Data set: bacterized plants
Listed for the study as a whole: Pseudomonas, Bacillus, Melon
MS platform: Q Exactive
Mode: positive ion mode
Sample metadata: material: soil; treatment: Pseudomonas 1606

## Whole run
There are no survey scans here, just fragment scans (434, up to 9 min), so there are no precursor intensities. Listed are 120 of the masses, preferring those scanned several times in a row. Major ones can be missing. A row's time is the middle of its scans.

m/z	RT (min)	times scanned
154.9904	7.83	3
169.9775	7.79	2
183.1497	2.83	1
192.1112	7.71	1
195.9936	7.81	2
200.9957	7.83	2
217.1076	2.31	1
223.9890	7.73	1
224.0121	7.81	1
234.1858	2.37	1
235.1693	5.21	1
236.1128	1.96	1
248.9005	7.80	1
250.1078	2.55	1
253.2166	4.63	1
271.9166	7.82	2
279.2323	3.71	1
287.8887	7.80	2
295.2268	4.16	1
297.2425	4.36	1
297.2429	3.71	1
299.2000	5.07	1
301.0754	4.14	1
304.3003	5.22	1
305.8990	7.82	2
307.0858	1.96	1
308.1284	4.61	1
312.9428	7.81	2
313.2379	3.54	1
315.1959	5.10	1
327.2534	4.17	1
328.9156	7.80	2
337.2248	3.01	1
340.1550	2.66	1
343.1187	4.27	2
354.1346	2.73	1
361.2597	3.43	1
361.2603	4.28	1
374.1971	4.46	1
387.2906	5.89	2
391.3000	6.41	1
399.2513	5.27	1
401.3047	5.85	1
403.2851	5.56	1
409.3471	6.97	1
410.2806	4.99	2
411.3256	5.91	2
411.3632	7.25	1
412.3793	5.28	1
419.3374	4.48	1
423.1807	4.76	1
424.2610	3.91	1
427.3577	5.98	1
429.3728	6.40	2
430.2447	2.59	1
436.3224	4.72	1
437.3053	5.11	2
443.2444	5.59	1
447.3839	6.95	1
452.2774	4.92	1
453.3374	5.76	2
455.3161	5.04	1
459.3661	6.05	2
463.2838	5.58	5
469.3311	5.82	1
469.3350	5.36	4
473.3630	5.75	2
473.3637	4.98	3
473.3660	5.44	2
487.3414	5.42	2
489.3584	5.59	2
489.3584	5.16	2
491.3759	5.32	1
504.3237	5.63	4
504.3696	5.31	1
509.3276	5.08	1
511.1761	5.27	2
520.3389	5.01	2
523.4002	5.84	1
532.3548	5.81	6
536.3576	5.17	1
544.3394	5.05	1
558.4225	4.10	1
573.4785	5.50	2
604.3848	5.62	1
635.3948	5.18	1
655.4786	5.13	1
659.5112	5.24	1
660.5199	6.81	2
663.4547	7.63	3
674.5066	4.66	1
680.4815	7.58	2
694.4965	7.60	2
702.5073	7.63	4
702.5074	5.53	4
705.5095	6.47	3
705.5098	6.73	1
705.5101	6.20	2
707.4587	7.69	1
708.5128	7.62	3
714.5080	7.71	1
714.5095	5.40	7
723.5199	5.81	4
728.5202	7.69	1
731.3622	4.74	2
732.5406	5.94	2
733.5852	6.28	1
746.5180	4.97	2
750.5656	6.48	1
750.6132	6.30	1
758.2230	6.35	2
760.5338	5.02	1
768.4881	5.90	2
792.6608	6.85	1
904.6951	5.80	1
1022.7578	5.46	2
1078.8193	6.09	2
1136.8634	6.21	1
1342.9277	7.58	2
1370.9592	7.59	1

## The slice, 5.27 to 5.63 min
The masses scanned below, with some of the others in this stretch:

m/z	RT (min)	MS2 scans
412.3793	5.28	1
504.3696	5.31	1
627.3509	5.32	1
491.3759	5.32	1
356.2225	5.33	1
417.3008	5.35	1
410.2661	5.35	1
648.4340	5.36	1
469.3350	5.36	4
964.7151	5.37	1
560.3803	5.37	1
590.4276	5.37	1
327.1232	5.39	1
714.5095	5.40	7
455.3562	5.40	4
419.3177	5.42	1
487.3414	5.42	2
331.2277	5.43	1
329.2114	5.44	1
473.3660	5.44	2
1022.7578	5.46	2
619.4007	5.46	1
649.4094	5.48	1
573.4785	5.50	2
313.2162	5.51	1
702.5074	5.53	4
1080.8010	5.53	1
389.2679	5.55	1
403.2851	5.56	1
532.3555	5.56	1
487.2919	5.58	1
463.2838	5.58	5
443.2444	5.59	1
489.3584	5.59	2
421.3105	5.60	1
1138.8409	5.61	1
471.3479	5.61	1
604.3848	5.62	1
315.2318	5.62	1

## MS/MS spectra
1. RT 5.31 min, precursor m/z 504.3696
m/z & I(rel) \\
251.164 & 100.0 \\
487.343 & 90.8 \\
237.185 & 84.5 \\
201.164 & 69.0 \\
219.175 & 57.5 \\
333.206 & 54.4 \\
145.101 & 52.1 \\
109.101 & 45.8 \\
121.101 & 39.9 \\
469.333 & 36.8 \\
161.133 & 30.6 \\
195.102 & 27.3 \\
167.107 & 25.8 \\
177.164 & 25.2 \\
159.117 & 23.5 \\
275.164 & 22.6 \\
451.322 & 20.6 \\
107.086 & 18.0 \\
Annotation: C30H50NO5+; most likely C30H46O5 as [M+NH4]+. No structure assigned. (p = 0.96).
Fragment ions: 487.343 C30H47O5+ (NH3 lost); 469.333 C30H45O4+ (H2O + NH3 lost); 451.322 C30H43O3+ (2 H2O + NH3 lost); 333.206 C20H29O4+; 275.164 C17H23O3+; 251.164 C15H23O3+; 237.185 C15H25O2+; 219.175 C15H23O+; 201.164 C15H21+; 195.102 C11H15O3+; 177.164 C13H21+; 167.107 C10H15O2+; 161.133 C12H17+; 159.117 C12H15+; 145.101 C11H13+; 109.101 C8H13+; 107.086 C8H11+

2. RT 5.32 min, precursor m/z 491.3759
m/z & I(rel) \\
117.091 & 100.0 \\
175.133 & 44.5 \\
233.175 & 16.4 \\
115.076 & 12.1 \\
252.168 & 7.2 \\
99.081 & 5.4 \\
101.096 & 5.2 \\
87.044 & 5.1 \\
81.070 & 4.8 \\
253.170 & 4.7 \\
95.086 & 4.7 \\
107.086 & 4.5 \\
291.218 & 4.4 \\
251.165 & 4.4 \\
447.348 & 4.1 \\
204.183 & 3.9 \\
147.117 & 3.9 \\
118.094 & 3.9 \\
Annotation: By mass alone: 115.076 C6H11O2+, 101.096 C6H13O+, 99.081 C6H11O+, 87.044 C4H7O2+. Tentative formulas, best first: C30H51O5+ 0.28.

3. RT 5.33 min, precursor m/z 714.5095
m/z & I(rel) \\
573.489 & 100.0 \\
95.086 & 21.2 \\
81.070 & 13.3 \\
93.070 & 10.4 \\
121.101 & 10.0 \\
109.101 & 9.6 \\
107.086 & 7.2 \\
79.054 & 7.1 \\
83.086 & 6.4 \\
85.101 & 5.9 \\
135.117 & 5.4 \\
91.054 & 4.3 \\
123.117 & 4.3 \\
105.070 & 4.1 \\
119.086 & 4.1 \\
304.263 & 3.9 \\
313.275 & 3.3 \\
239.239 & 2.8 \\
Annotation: Level 3: PE 34:3 | C39H72NO8P | [M+H]+.
Fragment ions: 573.489 C37H65O4+; 135.117 C10H15+; 123.117 C9H15+; 119.086 C9H11+; 109.101 C8H13+; 107.086 C8H11+; 105.070 C8H9+; 95.086 C7H11+; 93.070 C7H9+; 91.054 C7H7+; 85.101 C6H13+; 83.086 C6H11+; 81.070 C6H9+; 79.054 C6H7+

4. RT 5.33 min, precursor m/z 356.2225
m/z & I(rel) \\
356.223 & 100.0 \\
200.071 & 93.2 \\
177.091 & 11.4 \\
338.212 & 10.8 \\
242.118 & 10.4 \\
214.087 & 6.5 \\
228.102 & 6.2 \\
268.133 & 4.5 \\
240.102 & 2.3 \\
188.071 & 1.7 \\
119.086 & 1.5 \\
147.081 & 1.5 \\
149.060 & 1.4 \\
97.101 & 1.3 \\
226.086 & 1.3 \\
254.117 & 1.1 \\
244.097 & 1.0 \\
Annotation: Ion formula C22H30NO3+; adduct and structure open. (p = 1.00). Likely class: Pyridines and derivatives.
Fragment ions: 356.223 precursor; 338.212 C22H28NO2+ (H2O lost); 268.133 C17H18NO2+ (C5H12O lost); 242.118 C15H16NO2+; 228.102 C14H14NO2+; 214.087 C13H12NO2+; 200.071 C12H10NO2+; 177.091 C11H13O2+

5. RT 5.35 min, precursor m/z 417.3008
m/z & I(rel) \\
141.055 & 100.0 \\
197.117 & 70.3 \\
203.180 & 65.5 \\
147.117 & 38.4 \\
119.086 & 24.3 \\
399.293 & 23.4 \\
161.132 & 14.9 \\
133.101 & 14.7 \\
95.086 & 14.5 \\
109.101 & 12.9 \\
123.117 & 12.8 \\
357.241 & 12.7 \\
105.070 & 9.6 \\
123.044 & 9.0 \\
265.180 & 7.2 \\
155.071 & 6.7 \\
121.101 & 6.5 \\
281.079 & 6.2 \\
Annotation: Ion formula C26H41O4+; adduct and structure open. (p = 0.99).
Fragment ions: 357.241 C23H33O3+ (C3H8O lost); 265.180 C16H25O3+; 203.180 C15H23+; 197.117 C11H17O3+; 161.132 C12H17+; 155.071 C8H11O3+; 147.117 C11H15+; 141.055 C7H9O3+; 133.101 C10H13+; 123.117 C9H15+; 123.044 C7H7O2+; 119.086 C9H11+; 109.101 C8H13+; 105.070 C8H9+; 95.086 C7H11+

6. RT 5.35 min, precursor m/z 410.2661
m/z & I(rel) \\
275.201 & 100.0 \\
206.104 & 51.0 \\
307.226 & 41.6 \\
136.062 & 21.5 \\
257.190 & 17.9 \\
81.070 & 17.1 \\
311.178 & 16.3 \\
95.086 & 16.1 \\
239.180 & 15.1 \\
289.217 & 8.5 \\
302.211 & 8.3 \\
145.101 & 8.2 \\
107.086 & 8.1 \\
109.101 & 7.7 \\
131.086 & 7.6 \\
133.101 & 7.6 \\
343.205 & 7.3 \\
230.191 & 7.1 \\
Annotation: By mass alone: 145.101 C11H13+, 133.101 C10H13+, 131.086 C10H11+, 109.101 C8H13+, 107.086 C8H11+, 95.086 C7H11+, 81.070 C6H9+. Tentative formulas, best first: C21H36N3O5+ 0.28.

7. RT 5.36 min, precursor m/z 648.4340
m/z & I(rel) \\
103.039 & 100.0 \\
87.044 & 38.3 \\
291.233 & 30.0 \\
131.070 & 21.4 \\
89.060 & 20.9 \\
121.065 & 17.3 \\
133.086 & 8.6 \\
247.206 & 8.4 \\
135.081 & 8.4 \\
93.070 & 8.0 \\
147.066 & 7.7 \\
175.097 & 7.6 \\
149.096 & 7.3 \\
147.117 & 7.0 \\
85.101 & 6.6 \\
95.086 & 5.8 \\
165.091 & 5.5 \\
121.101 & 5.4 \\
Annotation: C33H62NO11+; most likely C33H58O11 as [M+NH4]+. No structure assigned. (p = 0.95).
Structure candidates for C33H58O11 [M+NH4]+, most likely first: CCCCCCCCCc1ccc(OCCOCCOCCOCCOCCOCCOCCOCCOCC(=O)O)cc1 (in silico) (11%); CCC(C)CCC(CC)c1ccc(OCCOCCOCCOCCOCCOCCOCCOCCOCC(=O)O)cc1 (5%); other (84%)
Fragment ions: 291.233 C19H31O2+; 247.206 C17H27O+; 175.097 C8H15O4+; 165.091 C10H13O2+; 149.096 C10H13O+; 147.117 C11H15+; 147.066 C6H11O4+; 135.081 C9H11O+; 133.086 C6H13O3+; 131.070 C6H11O3+; 121.065 C8H9O+; 103.039 C4H7O3+; 95.086 C7H11+; 93.070 C7H9+; 89.060 C4H9O2+; 87.044 C4H7O2+; 85.101 C6H13+

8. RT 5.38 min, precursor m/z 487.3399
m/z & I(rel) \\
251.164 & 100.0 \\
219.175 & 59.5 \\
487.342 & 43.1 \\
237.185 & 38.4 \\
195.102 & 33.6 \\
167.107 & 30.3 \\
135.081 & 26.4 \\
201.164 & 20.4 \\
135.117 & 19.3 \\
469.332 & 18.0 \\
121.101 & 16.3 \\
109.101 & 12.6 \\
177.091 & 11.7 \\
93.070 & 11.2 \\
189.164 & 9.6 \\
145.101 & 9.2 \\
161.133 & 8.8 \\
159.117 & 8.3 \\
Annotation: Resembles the [M+H-H2O]+ spectrum of Asiatic Acid (CC1CCC2(C(=O)O)CCC3(C)C(=CCC4C5(C)CC(O)C(O)C(C)(CO)C5CCC43C)C2C1C, m/z 471.3469); the precursor differs by +O. Ion formula C30H47O5+. Likely change: an extra oxygen (hydroxylated or oxidized form). The scaffold is a hypothesis.
Fragment ions: 487.342 precursor; 469.332 C30H45O4+ (H2O lost); 251.164 C15H23O3+; 219.175 C15H23O+; 201.164 C15H21+; 195.102 C11H15O3+; 189.164 C14H21+; 177.091 C11H13O2+; 167.107 C10H15O2+; 161.133 C12H17+; 159.117 C12H15+; 145.101 C11H13+; 135.117 C10H15+; 135.081 C9H11O+; 109.101 C8H13+; 93.070 C7H9+

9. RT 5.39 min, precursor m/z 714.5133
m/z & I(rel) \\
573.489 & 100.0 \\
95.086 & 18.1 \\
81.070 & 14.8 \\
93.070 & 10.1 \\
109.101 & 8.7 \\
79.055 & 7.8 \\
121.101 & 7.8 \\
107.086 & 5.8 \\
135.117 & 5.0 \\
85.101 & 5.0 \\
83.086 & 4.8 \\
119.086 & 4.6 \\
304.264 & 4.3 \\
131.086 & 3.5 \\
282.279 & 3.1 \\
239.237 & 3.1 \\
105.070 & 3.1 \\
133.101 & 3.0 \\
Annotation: Ion formula C39H73NO8P+; adduct and structure open. (p = 1.00). Likely class: Glycerophospholipids.
Fragment ions: 573.489 C37H65O4+; 304.264 C20H34NO+; 135.117 C10H15+; 119.086 C9H11+; 109.101 C8H13+; 107.086 C8H11+; 95.086 C7H11+; 93.070 C7H9+; 85.101 C6H13+; 83.086 C6H11+; 81.070 C6H9+; 79.055 C6H7+

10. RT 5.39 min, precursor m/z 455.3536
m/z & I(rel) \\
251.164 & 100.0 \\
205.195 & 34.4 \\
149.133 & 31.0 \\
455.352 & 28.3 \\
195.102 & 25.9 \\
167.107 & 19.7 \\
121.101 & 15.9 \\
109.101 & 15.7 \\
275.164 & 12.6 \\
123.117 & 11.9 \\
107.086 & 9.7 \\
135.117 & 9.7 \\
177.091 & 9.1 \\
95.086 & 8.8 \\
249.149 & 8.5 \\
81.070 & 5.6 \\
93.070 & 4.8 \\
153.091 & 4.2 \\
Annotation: Ion formula C30H47O3+; adduct and structure open. May be an in-source fragment. (p = 1.00).
Fragment ions: 455.352 precursor; 275.164 C17H23O3+; 251.164 C15H23O3+; 249.149 C15H21O3+; 205.195 C15H25+; 195.102 C11H15O3+; 177.091 C11H13O2+; 167.107 C10H15O2+; 153.091 C9H13O2+; 149.133 C11H17+; 135.117 C10H15+; 123.117 C9H15+; 109.101 C8H13+; 107.086 C8H11+; 95.086 C7H11+; 93.070 C7H9+; 81.070 C6H9+

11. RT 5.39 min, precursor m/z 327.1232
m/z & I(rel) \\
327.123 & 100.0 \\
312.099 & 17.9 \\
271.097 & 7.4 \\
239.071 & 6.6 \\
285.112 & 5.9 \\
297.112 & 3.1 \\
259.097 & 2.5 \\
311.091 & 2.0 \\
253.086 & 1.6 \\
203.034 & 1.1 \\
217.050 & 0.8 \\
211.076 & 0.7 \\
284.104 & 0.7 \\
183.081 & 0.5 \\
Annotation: Ion formula C19H19O5+; adduct and structure open. (p = 0.99).
Fragment ions: 327.123 precursor; 312.099 C18H16O5+•; 311.091 C18H15O5+ (CH4 lost); 297.112 C18H17O4+ (CH2O lost); 285.112 C17H17O4+ (C2H2O lost); 271.097 C16H15O4+ (C3H4O lost); 259.097 C15H15O4+ (C4H4O lost); 253.086 C16H13O3+ (C3H6O2 lost); 239.071 C15H11O3+ (C4H8O2 lost); 217.050 C12H9O4+; 203.034 C11H7O4+

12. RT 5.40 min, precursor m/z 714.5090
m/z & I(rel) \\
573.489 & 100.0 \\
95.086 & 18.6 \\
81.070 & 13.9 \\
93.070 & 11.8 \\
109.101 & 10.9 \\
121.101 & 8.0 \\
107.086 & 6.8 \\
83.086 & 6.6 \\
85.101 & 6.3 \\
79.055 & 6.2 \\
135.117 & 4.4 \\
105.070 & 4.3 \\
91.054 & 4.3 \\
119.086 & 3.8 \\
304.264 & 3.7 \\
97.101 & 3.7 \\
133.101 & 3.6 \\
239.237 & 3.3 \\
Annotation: phosphatidylethanolamine; PE 34:3; C39H72NO8P; [M+H]+.
Fragment ions: 573.489 C37H65O4+; 135.117 C10H15+; 109.101 C8H13+; 107.086 C8H11+; 105.070 C8H9+; 95.086 C7H11+; 93.070 C7H9+; 91.054 C7H7+; 85.101 C6H13+; 83.086 C6H11+; 81.070 C6H9+; 79.055 C6H7+

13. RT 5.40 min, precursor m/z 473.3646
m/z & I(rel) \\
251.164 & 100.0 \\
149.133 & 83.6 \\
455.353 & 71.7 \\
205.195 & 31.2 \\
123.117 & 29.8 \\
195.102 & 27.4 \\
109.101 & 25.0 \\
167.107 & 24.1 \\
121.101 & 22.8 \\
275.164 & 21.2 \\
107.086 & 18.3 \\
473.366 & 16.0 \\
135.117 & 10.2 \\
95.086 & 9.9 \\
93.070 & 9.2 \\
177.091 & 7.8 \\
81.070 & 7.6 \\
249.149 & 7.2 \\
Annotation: Level 3: related to the [M+H-H2O]+ ion of Asiatic Acid, CC1CCC2(C(=O)O)CCC3(C)C(=CCC4C5(C)CC(O)C(O)C(C)(CO)C5CCC43C)C2C1C, with +H2 (+2.0157 Da). Ion formula C30H49O4+. Reads as two more hydrogens (a reduced form). The link is tentative.
Fragment ions: 473.366 precursor; 455.353 C30H47O3+ (H2O lost); 251.164 C15H23O3+; 249.149 C15H21O3+; 205.195 C15H25+; 195.102 C11H15O3+; 177.091 C11H13O2+; 167.107 C10H15O2+; 149.133 C11H17+; 135.117 C10H15+; 123.117 C9H15+; 109.101 C8H13+; 107.086 C8H11+; 95.086 C7H11+; 93.070 C7H9+; 81.070 C6H9+

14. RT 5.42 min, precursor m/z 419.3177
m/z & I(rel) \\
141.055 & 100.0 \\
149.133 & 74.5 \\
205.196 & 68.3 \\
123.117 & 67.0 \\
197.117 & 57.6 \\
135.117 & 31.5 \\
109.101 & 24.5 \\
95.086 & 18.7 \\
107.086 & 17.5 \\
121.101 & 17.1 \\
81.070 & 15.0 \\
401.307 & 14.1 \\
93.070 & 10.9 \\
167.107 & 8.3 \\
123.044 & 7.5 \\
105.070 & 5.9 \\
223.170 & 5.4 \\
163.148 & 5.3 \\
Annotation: Ion formula C26H43O4+; adduct and structure open. (p = 0.99).
Fragment ions: 401.307 C26H41O3+ (H2O lost); 223.170 C14H23O2+; 205.196 C15H25+; 197.117 C11H17O3+; 167.107 C10H15O2+; 163.148 C12H19+; 149.133 C11H17+; 141.055 C7H9O3+; 135.117 C10H15+; 123.117 C9H15+; 123.044 C7H7O2+; 109.101 C8H13+; 107.086 C8H11+; 105.070 C8H9+; 95.086 C7H11+; 93.070 C7H9+; 81.070 C6H9+

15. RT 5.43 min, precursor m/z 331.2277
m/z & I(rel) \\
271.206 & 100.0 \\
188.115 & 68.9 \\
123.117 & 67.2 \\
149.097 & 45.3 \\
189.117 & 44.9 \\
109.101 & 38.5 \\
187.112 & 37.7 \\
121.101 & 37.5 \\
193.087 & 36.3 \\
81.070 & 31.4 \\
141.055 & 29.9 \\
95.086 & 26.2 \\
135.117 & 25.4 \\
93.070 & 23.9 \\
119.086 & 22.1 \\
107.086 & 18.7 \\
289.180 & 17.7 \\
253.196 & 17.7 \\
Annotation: Neutral losses: C3H6 to 289.180, C2H4O2 to 271.206. By mass alone: 149.097 C10H13O+, 141.055 C7H9O3+, 135.117 C10H15+, 123.117 C9H15+, 119.086 C9H11+, 109.101 C8H13+, 107.086 C8H11+, 95.086 C7H11+, 93.070 C7H9+, 81.070 C6H9+.

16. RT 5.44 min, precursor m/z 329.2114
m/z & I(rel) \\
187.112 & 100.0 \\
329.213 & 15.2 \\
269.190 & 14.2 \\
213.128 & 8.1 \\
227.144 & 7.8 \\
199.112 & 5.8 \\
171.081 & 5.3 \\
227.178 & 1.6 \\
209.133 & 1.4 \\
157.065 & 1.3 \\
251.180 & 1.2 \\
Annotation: Ion formula C21H29O3+; adduct and structure open. (p = 1.00). Likely class: Prenol lipids.
Fragment ions: 329.213 precursor; 269.190 C19H25O+ (C2H4O2 lost); 227.144 C16H19O+; 213.128 C15H17O+; 199.112 C14H15O+; 187.112 C13H15O+; 171.081 C12H11O+

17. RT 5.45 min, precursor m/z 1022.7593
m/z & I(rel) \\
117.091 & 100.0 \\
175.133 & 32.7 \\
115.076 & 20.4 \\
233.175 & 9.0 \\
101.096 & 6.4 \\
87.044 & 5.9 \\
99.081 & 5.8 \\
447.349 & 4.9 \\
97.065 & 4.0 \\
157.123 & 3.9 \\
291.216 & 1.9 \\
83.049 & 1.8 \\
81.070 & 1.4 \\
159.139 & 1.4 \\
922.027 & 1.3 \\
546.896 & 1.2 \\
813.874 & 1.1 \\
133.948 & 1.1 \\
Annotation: Tentatively CC(O)COC(C)COC(C)COC(C)COC(C)COC(C)COC(C)COC(C)COC(C)COC(C)COC(C)COC(C)COC(C)COC(C)COC(C)COC(C)COC(C)CO (C51H104O18, [M+NH4]+). (p = 0.61).
Structure candidates for C51H104O18 [M+NH4]+, most likely first: CC(O)COC(C)COC(C)COC(C)COC(C)COC(C)COC(C)COC(C)COC(C)COC(C)COC(C)COC(C)COC(C)COC(C)COC(C)COC(C)COC(C)CO (61%); other (39%)
Fragment ions: 447.349 C28H47O4+; 233.175 C12H25O4+; 175.133 C9H19O3+; 117.091 C6H13O2+; 115.076 C6H11O2+; 101.096 C6H13O+; 99.081 C6H11O+; 97.065 C6H9O+; 87.044 C4H7O2+

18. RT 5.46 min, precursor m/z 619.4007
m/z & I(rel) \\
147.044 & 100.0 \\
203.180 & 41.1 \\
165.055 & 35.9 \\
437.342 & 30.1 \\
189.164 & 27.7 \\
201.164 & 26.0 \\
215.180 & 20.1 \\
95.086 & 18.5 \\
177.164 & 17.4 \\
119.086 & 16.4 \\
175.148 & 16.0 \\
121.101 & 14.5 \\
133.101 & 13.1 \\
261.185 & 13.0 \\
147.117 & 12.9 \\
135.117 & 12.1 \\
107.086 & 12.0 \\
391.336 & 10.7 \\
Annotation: [M+H]+ of C39H54O6; a weak lead is 3-O-cis-Coumaroylmaslinic acid, CC1(C)CCC2(C(=O)O)CCC3(C)C(=CCC4C5(C)CC(O)C(OC(=O)C=Cc6ccc(O)cc6)C(C)(C)C5CCC43C)C2C1 or something close to it. (p = 0.52).
Structure candidates for C39H54O6 [M+H]+, most likely first: 3-O-cis-Coumaroylmaslinic acid, CC1(C)CCC2(C(=O)O)CCC3(C)C(=CCC4C5(C)CC(O)C(OC(=O)C=Cc6ccc(O)cc6)C(C)(C)C5CCC43C)C2C1 (17%); CC1CCC2(C(=O)O)CCC3(C)C(=CCC4C5(C)CC(O)C(OC(=O)C=Cc6ccc(O)cc6)C(C)(C)C5CCC43C)C2C1C (9%); other (74%)
Fragment ions: 437.342 C30H45O2+; 391.336 C29H43+; 261.185 C17H25O2+; 215.180 C16H23+; 203.180 C15H23+; 201.164 C15H21+; 189.164 C14H21+; 177.164 C13H21+; 175.148 C13H19+; 165.055 C9H9O3+; 147.117 C11H15+; 147.044 C9H7O2+; 135.117 C10H15+; 133.101 C10H13+; 119.086 C9H11+; 107.086 C8H11+; 95.086 C7H11+

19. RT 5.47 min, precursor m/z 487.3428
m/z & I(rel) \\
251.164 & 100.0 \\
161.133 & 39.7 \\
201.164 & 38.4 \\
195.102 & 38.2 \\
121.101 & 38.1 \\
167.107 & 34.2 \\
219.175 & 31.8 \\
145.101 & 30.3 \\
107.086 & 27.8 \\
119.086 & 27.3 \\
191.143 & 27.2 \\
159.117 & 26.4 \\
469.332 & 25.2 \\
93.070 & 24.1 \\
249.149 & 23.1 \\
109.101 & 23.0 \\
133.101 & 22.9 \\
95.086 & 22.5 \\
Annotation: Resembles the [M+H-H2O]+ spectrum of Asiatic Acid (CC1CCC2(C(=O)O)CCC3(C)C(=CCC4C5(C)CC(O)C(O)C(C)(CO)C5CCC43C)C2C1C, m/z 471.3469); the precursor differs by +O. Ion formula C30H47O5+. Reads as an extra oxygen (hydroxylated or oxidized form). The link is tentative.
Fragment ions: 469.332 C30H45O4+ (H2O lost); 251.164 C15H23O3+; 249.149 C15H21O3+; 219.175 C15H23O+; 201.164 C15H21+; 195.102 C11H15O3+; 167.107 C10H15O2+; 161.133 C12H17+; 159.117 C12H15+; 145.101 C11H13+; 133.101 C10H13+; 119.086 C9H11+; 109.101 C8H13+; 107.086 C8H11+; 95.086 C7H11+; 93.070 C7H9+

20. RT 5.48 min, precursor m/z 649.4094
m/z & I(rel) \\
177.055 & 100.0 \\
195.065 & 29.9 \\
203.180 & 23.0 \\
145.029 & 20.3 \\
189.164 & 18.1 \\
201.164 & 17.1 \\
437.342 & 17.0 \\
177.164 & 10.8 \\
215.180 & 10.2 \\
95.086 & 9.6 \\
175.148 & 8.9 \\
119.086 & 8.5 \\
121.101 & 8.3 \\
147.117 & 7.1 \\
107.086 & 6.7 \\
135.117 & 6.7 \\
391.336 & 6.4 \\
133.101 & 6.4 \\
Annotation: [M+H]+ of C40H56O7; a weak lead is Eucalyptolic acid, COc1cc(C=CC(=O)OC2C(O)CC3(C)C(CCC4(C)C3CC=C3C5CC(C)(C)CCC5(C(=O)O)CCC34C)C2(C)C)ccc1O or something close to it. (p = 0.52). Likely class: Prenol lipids.
Fragment ions: 437.342 C30H45O2+; 391.336 C29H43+; 215.180 C16H23+; 203.180 C15H23+; 201.164 C15H21+; 195.065 C10H11O4+; 189.164 C14H21+; 177.164 C13H21+; 177.055 C10H9O3+; 175.148 C13H19+; 147.117 C11H15+; 145.029 C9H5O2+; 135.117 C10H15+; 133.101 C10H13+; 119.086 C9H11+; 107.086 C8H11+; 95.086 C7H11+

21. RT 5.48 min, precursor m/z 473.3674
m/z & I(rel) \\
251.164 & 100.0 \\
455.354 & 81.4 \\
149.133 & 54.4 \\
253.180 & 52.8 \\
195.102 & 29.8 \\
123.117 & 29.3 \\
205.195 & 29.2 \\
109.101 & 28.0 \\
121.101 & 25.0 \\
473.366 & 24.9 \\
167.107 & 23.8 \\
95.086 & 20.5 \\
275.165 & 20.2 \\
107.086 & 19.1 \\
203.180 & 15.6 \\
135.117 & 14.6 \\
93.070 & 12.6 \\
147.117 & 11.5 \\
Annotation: Level 4: C27H52O4S | [M+H]+.
Fragment ions: 473.366 precursor; 455.354 C27H51O3S+ (H2O lost); 253.180 C15H25O3+; 251.164 C15H23O3+; 205.195 C15H25+; 203.180 C15H23+; 195.102 C11H15O3+; 167.107 C10H15O2+; 149.133 C11H17+; 147.117 C11H15+; 135.117 C10H15+; 123.117 C9H15+; 109.101 C8H13+; 107.086 C8H11+; 95.086 C7H11+; 93.070 C7H9+

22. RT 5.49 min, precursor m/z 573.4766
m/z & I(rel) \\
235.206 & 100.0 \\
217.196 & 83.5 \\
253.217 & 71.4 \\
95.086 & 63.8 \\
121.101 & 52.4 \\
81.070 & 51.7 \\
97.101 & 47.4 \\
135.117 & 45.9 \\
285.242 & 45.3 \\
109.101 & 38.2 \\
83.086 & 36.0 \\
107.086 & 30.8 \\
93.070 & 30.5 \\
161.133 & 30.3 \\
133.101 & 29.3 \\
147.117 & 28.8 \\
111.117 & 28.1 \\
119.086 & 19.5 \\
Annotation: C33H65O7+; most likely C33H64O7 as [M+H]+. No structure assigned. (p = 0.78).
Fragment ions: 285.242 C17H33O3+; 253.217 C16H29O2+; 235.206 C16H27O+; 217.196 C16H25+; 161.133 C12H17+; 147.117 C11H15+; 135.117 C10H15+; 133.101 C10H13+; 119.086 C9H11+; 111.117 C8H15+; 109.101 C8H13+; 107.086 C8H11+; 97.101 C7H13+; 95.086 C7H11+; 93.070 C7H9+; 83.086 C6H11+; 81.070 C6H9+

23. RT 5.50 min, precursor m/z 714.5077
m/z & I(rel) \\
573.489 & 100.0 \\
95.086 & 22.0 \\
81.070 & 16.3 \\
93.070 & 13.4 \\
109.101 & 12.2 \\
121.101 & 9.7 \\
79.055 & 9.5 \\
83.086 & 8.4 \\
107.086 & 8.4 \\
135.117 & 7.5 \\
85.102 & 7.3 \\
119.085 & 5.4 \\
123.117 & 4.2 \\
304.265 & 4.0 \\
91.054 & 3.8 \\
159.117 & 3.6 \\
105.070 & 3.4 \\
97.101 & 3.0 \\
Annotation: PE 34:3, C39H72NO8P, [M+H]+; phosphatidylethanolamine by its class-specific fragments.
Fragment ions: 573.489 C37H65O4+; 135.117 C10H15+; 123.117 C9H15+; 119.085 C9H11+; 109.101 C8H13+; 107.086 C8H11+; 95.086 C7H11+; 93.070 C7H9+; 85.102 C6H13+; 83.086 C6H11+; 81.070 C6H9+; 79.055 C6H7+

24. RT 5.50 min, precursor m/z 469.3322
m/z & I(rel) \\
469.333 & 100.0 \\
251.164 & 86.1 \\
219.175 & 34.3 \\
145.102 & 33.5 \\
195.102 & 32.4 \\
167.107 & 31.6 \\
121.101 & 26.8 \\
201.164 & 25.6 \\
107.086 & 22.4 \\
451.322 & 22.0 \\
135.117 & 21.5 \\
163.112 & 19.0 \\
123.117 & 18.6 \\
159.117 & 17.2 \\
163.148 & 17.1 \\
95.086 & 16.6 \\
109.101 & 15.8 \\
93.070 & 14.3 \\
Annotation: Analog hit: Asiatic Acid | CC1CCC2(C(=O)O)CCC3(C)C(=CCC4C5(C)CC(O)C(O)C(C)(CO)C5CCC43C)C2C1C | [M+H-H2O]+ | delta -2.0157 | -H2. That gives C30H45O4+. The scaffold is a hypothesis.
Fragment ions: 469.333 precursor; 451.322 C30H43O3+ (H2O lost); 251.164 C15H23O3+; 201.164 C15H21+; 195.102 C11H15O3+; 167.107 C10H15O2+; 163.112 C11H15O+; 159.117 C12H15+; 145.102 C11H13+; 135.117 C10H15+; 123.117 C9H15+; 109.101 C8H13+; 107.086 C8H11+; 95.086 C7H11+; 93.070 C7H9+

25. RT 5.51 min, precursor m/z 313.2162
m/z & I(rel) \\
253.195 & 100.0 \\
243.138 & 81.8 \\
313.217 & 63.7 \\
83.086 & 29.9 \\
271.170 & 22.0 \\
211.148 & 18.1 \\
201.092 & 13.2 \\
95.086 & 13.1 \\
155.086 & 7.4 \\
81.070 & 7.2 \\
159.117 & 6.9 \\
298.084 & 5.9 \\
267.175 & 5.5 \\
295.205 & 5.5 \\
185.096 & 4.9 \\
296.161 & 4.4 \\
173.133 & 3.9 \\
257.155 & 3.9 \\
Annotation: Ion formula C21H29O2+; adduct and structure open. (p = 0.98).
Fragment ions: 313.217 precursor; 295.205 C21H27O+ (H2O lost); 271.170 C18H23O2+ (C3H6 lost); 267.175 C19H23O+ (C2H6O lost); 253.195 C19H25+ (C2H4O2 lost); 243.138 C16H19O2+ (C5H10 lost); 211.148 C16H19+; 201.092 C13H13O2+; 185.096 C13H13O+; 159.117 C12H15+; 155.086 C12H11+; 95.086 C7H11+; 83.086 C6H11+; 81.070 C6H9+

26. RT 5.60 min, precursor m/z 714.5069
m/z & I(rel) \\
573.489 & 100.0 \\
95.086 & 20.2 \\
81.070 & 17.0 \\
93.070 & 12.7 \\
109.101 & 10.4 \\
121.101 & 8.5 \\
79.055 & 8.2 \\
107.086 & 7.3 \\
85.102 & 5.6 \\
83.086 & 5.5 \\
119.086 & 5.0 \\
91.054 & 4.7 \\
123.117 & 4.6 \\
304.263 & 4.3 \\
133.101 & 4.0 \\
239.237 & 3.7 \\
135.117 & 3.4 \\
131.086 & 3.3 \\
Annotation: Fragments are those of a phosphatidylethanolamine. Mass fits PE 34:3, C39H72NO8P, as [M+H]+.
Fragment ions: 573.489 C37H65O4+; 304.263 C20H34NO+; 123.117 C9H15+; 119.086 C9H11+; 109.101 C8H13+; 107.086 C8H11+; 95.086 C7H11+; 93.070 C7H9+; 91.054 C7H7+; 85.102 C6H13+; 83.086 C6H11+; 81.070 C6H9+; 79.055 C6H7+

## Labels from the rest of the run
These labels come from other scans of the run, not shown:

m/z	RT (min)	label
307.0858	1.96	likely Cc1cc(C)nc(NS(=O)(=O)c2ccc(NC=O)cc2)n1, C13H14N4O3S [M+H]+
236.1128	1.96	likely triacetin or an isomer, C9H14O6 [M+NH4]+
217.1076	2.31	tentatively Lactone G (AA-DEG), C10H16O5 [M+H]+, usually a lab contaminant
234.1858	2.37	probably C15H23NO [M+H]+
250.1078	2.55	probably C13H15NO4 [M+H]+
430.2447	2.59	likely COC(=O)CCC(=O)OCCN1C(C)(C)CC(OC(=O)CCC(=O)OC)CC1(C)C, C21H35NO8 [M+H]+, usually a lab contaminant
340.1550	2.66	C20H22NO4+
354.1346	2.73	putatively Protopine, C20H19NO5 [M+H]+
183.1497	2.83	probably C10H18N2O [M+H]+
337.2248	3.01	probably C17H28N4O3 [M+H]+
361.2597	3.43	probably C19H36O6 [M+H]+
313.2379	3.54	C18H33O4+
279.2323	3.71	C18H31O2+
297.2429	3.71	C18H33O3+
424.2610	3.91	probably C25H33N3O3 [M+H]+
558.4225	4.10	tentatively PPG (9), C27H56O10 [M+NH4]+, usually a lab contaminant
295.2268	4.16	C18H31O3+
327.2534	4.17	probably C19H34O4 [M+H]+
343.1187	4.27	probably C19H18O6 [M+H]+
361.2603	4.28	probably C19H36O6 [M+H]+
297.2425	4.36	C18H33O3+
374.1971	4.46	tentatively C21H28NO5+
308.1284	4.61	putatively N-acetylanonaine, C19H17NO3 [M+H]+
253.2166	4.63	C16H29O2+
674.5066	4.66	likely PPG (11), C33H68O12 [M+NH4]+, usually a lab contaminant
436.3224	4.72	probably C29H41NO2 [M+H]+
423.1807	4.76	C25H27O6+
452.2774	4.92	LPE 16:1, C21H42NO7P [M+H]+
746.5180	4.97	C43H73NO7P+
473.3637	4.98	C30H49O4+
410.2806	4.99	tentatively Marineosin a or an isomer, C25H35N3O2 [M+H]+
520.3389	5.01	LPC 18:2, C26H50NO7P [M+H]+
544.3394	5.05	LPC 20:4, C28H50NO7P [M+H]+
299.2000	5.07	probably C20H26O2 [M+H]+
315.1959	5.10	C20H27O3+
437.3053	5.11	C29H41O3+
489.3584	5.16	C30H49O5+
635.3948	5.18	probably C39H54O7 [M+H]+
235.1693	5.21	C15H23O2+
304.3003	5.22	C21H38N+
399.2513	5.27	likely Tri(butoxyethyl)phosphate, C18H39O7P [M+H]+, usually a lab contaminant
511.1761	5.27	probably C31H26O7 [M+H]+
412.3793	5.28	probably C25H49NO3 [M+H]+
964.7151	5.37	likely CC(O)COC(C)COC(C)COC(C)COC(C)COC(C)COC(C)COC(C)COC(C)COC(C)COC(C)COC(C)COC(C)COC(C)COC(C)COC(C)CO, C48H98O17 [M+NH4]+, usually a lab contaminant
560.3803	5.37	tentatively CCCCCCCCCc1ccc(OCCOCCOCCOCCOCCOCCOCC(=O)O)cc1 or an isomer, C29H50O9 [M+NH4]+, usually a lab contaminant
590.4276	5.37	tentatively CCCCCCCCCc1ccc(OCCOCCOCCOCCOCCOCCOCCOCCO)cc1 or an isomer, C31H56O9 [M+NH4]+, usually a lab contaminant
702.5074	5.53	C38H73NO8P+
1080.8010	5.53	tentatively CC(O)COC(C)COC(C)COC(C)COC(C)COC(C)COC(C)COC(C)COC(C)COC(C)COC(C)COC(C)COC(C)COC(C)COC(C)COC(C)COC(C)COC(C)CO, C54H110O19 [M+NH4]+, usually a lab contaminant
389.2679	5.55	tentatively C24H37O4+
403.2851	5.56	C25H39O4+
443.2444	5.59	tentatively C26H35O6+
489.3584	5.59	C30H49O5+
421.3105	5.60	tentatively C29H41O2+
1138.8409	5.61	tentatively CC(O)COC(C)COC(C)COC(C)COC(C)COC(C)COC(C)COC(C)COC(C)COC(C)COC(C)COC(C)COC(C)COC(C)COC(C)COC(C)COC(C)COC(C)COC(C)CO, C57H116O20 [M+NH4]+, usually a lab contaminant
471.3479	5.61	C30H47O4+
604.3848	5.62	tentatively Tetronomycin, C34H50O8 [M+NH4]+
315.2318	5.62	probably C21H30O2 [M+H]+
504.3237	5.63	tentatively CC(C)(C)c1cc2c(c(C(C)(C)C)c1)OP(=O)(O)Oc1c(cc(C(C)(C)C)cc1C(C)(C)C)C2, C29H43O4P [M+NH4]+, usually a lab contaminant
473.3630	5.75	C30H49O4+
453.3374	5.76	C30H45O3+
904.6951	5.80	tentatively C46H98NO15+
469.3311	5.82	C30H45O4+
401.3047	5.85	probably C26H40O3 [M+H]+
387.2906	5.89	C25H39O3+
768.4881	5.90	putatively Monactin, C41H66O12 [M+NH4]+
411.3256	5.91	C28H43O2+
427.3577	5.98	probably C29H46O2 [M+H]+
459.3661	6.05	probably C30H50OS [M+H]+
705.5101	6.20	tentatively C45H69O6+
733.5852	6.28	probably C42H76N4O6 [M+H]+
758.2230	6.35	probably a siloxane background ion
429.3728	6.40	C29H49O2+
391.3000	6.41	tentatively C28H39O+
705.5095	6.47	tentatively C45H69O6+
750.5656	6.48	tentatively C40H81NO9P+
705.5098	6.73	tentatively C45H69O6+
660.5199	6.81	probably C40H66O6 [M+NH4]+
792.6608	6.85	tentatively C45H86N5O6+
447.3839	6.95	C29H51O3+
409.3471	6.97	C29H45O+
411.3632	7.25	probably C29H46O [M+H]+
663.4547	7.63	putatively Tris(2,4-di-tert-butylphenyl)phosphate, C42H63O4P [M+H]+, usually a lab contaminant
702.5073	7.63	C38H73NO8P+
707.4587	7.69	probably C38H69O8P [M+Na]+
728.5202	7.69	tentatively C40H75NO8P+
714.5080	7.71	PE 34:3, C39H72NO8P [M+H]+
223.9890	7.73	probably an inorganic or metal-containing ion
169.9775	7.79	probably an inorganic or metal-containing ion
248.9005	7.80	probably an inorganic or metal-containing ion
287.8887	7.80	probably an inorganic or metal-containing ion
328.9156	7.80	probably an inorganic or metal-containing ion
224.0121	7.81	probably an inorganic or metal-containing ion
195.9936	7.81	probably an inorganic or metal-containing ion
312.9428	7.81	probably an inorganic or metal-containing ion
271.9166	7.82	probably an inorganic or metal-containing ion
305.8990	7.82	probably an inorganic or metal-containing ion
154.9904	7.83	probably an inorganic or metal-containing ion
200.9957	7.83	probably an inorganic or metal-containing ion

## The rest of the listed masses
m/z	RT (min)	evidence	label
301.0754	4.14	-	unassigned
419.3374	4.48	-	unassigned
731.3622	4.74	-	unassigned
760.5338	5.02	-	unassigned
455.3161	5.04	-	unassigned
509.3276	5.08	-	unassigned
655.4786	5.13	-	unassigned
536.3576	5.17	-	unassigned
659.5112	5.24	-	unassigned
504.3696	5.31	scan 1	probably C30H46O5 [M+NH4]+
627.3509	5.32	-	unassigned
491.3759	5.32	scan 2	unassigned
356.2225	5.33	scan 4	C22H30NO3+
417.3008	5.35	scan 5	C26H41O4+
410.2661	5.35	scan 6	unassigned
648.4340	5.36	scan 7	probably C33H58O11 [M+NH4]+
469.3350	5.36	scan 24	C30H45O4+
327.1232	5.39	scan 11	C19H19O5+
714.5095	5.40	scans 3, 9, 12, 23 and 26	PE 34:3, C39H72NO8P [M+H]+
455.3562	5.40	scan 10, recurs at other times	C30H47O3+ (perhaps background, or a peak's tail)
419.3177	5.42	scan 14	C26H43O4+
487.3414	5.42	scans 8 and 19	C30H47O5+
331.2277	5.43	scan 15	unassigned
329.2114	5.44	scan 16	C21H29O3+
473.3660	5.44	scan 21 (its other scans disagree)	probably C27H52O4S [M+H]+
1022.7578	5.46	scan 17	tentatively CC(O)COC(C)COC(C)COC(C)COC(C)COC(C)COC(C)COC(C)COC(C)COC(C)COC(C)COC(C)COC(C)COC(C)COC(C)COC(C)COC(C)CO, C51H104O18 [M+NH4]+, usually a lab contaminant
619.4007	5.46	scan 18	tentatively 3-O-cis-Coumaroylmaslinic acid or an isomer, C39H54O6 [M+H]+
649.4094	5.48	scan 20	tentatively Eucalyptolic acid or an isomer, C40H56O7 [M+H]+
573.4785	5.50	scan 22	probably C33H64O7 [M+H]+
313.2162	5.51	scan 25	C21H29O2+
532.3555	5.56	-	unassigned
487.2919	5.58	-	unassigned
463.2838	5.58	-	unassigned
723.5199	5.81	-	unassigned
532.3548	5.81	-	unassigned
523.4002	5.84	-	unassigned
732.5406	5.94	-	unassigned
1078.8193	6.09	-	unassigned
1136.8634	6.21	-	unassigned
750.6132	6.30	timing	probably [M+NH4]+ of the molecule that gives 733.5852 (C42H76N4O6)
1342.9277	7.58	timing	probably [2M+NH4]+ of the molecule that gives 663.4547 (putatively Tris(2,4-di-tert-butylphenyl)phosphate), usually a lab contaminant
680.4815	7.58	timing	probably [M+NH4]+ of the molecule that gives 663.4547 (putatively Tris(2,4-di-tert-butylphenyl)phosphate), usually a lab contaminant
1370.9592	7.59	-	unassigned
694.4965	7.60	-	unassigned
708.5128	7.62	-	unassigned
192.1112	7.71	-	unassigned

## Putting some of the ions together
- At 6.28 min, 2 masses probably come from one molecule, C42H76N4O6: 733.5852 [M+H]+ and 750.6132 [M+NH4]+.
- At 7.63 min, 3 masses probably come from one molecule, putatively Tris(2,4-di-tert-butylphenyl)phosphate (C42H63O4P), usually a lab contaminant: 663.4547 [M+H]+, 680.4815 [M+NH4]+ and 1342.9277 [2M+NH4]+.